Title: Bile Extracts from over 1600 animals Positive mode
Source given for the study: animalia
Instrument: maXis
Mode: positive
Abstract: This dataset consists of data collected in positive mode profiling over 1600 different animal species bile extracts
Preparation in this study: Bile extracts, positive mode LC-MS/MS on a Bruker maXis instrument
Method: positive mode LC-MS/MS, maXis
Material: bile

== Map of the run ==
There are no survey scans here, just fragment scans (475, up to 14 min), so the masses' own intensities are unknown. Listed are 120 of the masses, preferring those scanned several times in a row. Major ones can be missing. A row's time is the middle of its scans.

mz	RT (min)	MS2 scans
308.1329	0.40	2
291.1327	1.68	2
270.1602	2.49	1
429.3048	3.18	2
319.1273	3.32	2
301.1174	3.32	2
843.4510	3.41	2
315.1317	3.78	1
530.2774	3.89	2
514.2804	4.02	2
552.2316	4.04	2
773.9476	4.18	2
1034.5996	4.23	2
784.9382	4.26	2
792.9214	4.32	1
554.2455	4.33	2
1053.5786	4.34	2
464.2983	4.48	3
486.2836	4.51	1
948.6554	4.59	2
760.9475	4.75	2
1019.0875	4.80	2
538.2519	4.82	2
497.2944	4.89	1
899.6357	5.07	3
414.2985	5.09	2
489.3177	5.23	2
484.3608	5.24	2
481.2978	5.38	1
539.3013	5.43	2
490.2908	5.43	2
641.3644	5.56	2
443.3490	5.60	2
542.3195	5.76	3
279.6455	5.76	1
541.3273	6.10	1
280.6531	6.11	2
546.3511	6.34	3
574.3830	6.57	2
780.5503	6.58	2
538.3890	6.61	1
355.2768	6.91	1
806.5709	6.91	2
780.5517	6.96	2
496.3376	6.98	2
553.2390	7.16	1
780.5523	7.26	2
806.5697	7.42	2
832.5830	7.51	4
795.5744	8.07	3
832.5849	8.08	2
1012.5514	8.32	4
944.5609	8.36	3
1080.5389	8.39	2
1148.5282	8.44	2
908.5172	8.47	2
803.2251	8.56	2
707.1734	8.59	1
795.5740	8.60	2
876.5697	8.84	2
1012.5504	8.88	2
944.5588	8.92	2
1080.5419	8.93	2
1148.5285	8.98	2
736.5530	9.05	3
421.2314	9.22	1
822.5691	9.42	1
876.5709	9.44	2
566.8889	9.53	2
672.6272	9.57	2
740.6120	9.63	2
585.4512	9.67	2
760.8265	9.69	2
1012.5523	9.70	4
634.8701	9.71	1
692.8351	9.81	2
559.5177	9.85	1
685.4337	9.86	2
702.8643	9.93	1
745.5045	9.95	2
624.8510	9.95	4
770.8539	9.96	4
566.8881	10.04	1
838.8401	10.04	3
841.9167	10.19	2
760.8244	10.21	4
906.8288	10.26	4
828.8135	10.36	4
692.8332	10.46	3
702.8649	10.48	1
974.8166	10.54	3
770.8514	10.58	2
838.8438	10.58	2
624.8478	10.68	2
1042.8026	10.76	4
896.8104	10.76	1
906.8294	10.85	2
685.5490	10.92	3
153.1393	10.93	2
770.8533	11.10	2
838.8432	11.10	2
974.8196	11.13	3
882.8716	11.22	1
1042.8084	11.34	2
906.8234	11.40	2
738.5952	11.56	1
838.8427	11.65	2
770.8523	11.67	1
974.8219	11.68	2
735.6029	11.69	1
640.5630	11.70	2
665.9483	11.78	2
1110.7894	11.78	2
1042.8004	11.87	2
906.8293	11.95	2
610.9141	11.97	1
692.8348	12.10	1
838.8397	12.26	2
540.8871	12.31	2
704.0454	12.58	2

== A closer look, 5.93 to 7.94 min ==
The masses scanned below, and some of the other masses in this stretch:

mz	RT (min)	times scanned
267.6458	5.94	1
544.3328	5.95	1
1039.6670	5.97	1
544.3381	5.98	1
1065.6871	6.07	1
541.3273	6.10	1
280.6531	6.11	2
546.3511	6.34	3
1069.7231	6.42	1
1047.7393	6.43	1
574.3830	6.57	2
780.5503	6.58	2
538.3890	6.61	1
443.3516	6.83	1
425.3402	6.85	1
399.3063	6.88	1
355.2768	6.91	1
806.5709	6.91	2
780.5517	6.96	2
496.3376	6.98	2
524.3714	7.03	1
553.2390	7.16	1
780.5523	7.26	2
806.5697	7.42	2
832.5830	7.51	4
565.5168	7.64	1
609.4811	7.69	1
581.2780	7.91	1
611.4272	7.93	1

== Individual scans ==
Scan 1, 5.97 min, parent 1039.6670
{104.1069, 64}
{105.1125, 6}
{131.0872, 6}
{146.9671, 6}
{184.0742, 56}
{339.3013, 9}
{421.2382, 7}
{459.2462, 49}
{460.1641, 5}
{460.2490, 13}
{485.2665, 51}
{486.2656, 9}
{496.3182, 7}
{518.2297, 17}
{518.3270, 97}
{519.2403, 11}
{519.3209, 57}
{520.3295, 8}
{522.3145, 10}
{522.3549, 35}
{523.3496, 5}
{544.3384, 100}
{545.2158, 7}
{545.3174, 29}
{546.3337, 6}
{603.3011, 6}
Best ion formula, uncertain: C52H101N2O14P2+. A better scan would help confirm this.
Assigned peaks: 104.1069 C5H14NO+

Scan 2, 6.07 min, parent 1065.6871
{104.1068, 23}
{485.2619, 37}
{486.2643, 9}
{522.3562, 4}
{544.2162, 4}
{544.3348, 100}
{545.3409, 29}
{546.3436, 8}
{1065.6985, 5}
Composition C52H104N2NaO14P2+; not identified further. Much of the strong signal is not assigned to this ion.

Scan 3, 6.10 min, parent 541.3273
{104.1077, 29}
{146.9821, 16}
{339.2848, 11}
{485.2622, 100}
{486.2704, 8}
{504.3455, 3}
Best ion formula, uncertain: C27H51NaO7P+. This ion alone may not settle the call.
Assigned peaks: 485.2622 C23H43NaO7P+ (C4H8 lost) | 339.2848 C19H40NaO3+ | 146.9821 C2H5NaO4P+

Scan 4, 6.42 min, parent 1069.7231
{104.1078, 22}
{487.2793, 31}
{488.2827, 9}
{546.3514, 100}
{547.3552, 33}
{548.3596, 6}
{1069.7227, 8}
Composition C52H108N2NaO14P2+; not identified further. Much of the strong signal is not assigned to this ion.

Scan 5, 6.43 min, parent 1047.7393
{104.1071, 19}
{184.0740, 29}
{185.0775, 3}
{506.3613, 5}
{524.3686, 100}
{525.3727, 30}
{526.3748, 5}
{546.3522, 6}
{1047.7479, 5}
Composition C52H109N2O14P2+; not identified further. Much of the strong signal is not assigned to this ion.

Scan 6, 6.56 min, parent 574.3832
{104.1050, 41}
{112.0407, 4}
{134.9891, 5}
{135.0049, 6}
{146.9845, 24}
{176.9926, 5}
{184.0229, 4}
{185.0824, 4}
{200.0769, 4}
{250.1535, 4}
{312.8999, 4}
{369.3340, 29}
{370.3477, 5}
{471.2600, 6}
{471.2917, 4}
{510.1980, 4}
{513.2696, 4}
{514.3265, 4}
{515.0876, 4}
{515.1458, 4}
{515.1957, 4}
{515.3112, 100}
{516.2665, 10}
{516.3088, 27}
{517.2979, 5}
C28H58NNaO7P+; most likely C28H58NO7P as [M+Na]+. No structure assigned.
Assigned peaks: 516.3088 C24H48NNaO7P+ (C4H10 lost) | 515.3112 C25H49NaO7P+ (C3H9N lost) | 514.3265 C25H50NNaO6P+ (C3H8O lost) | 369.3340 C23H45O3+ | 176.9926 C3H7NaO5P+ | 146.9845 C4H4O4P+

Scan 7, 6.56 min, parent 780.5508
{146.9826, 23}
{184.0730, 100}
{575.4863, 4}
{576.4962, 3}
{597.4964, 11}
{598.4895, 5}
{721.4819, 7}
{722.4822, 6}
Best ion formula, uncertain: C42H80NNaO8P+. Class: Glycerophospholipids.
Assigned peaks: 721.4819 C39H71NaO8P+ (C3H9N lost) | 598.4895 C33H70NNaO4P+ (C9H10O4 lost)

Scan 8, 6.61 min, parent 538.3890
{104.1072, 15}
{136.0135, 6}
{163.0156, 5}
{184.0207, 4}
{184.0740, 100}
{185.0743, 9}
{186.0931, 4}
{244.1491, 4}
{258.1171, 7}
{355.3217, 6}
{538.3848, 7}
C27H57NO7P+; most likely C27H56NO7P as [M+H]+. No structure assigned. Class: Glycerophospholipids.
Assigned peaks: 538.3848 precursor | 355.3217 C22H43O3+ (C5H14NO4P lost) | 163.0156 C5H8O4P+ | 104.1072 C5H14NO+

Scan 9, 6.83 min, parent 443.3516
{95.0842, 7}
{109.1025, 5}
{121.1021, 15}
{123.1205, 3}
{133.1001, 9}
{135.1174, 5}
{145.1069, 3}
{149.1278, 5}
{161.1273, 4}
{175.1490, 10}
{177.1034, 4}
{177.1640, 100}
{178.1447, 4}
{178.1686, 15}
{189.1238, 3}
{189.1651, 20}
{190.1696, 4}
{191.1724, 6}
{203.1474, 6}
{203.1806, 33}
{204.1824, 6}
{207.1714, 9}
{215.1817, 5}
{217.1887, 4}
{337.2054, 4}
C29H47O3+; most likely C29H46O3 as [M+H]+. No structure assigned. Class: Prenol lipids.
Assigned peaks: 203.1806 C15H23+ | 189.1651 C14H21+ | 177.1640 C13H21+ | 175.1490 C13H19+ | 135.1174 C10H15+ | 133.1001 C10H13+ | 121.1021 C9H13+ | 109.1025 C8H13+ | 95.0842 C7H11+

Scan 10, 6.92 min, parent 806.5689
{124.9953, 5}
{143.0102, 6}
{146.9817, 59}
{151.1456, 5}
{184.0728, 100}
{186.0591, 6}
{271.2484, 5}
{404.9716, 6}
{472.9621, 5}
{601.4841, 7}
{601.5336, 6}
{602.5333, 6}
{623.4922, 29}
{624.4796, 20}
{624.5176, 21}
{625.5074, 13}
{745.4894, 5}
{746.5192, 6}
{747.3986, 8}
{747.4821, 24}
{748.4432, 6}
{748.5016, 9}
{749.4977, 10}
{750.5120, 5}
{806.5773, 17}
A weak lead: PC 38:6, C46H80NO8P, [M+H]+. A better scan would help confirm this.
Assigned peaks: 806.5773 precursor | 750.5120 C42H73NO8P+ (C4H8 lost) | 746.5192 C43H73NO7P+ (C3H8O lost) | 601.4841 C38H65O5+ | 184.0728 C5H15NO4P+ | 143.0102 C2H8O5P+

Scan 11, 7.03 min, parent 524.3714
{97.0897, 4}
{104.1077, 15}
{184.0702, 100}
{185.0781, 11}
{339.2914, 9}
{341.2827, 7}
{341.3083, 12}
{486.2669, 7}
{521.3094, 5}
Composition C26H55NO7P+; not identified further. A better scan would help confirm this.

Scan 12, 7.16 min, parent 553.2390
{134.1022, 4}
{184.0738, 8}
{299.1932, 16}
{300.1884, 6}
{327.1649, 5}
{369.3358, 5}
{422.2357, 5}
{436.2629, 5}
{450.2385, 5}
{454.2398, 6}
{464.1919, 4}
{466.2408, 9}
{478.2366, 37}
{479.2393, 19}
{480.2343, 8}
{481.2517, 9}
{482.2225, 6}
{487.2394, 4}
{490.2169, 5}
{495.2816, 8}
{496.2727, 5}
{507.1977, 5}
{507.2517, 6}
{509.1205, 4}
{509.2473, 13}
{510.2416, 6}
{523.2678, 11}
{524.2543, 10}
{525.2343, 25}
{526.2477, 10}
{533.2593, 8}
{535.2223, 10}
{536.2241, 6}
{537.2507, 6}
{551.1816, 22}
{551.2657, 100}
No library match. No confident formula. Mass differences fit CO2 to 509.2473, C2H2O3 to 479.2393.

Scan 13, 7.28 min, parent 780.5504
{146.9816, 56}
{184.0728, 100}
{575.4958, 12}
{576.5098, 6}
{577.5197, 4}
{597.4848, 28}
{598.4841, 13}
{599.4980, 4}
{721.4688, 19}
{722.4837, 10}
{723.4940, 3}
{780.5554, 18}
Best ion formula, uncertain: C42H80NNaO8P+. Class: Glycerophospholipids.
Assigned peaks: 780.5554 precursor | 146.9816 C2H5NaO4P+

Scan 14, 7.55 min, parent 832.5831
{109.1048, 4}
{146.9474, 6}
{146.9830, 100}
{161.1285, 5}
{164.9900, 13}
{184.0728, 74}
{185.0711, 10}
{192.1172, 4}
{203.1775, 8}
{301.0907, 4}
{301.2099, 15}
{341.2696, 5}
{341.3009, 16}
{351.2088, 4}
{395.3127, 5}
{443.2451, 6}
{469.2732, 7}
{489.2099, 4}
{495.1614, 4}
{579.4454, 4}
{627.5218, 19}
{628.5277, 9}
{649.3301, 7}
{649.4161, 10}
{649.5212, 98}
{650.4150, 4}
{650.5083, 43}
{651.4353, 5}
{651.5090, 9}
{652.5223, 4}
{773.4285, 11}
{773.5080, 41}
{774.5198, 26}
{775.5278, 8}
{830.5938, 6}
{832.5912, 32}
Probably PC 40:7, C48H82NO8P, as [M+H]+. A better scan would help confirm this.
Assigned peaks: 832.5912 precursor | 775.5278 C45H76O8P+ (C3H7N lost) | 773.5080 C45H74O8P+ (C3H9N lost) | 651.4353 C37H64O7P+ (C11H19NO lost) | 579.4454 C38H59O4+ | 469.2732 C25H42O6P+ | 395.3127 C24H43O4+ | 341.2696 C20H37O4+ | 203.1775 C15H23+ | 184.0728 C5H15NO4P+ | 146.9830 C4H4O4P+ | 146.9474 C3O5P+

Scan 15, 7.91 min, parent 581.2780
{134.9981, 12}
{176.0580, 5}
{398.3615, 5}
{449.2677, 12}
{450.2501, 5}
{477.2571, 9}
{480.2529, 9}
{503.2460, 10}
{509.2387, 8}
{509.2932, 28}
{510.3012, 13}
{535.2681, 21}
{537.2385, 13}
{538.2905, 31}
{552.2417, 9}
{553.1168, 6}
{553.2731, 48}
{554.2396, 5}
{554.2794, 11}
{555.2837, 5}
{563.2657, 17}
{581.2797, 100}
Best ion formula, uncertain: C34H37N4O5+. A better scan would help confirm this.

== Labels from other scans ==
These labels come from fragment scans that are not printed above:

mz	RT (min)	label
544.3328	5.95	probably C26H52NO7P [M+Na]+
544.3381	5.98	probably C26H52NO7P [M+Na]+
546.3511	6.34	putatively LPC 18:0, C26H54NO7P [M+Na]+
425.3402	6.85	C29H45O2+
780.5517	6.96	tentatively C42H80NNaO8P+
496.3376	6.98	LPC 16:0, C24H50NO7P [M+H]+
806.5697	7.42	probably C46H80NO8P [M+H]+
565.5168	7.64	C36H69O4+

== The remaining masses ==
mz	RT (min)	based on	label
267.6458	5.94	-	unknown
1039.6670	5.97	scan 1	tentatively C52H101N2O14P2+
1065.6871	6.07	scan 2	probably C52H104N2NaO14P2+ (the spectrum may be mixed)
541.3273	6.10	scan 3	tentatively C27H51NaO7P+
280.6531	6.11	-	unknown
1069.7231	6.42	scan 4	probably C52H108N2NaO14P2+ (the spectrum may be mixed)
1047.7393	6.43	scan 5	probably C52H109N2O14P2+ (the spectrum may be mixed)
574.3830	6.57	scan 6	probably C28H58NO7P [M+Na]+
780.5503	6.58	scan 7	tentatively C42H80NNaO8P+
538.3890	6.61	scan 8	probably C27H56NO7P [M+H]+
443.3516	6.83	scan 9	probably C29H46O3 [M+H]+
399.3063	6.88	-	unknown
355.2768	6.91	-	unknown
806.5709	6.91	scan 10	tentatively PC 38:6, C46H80NO8P [M+H]+
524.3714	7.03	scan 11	probably C26H55NO7P+
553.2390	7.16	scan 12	unknown
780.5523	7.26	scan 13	tentatively C42H80NNaO8P+
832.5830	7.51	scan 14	likely PC 40:7, C48H82NO8P [M+H]+
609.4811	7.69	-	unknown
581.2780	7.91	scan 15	tentatively C34H37N4O5+
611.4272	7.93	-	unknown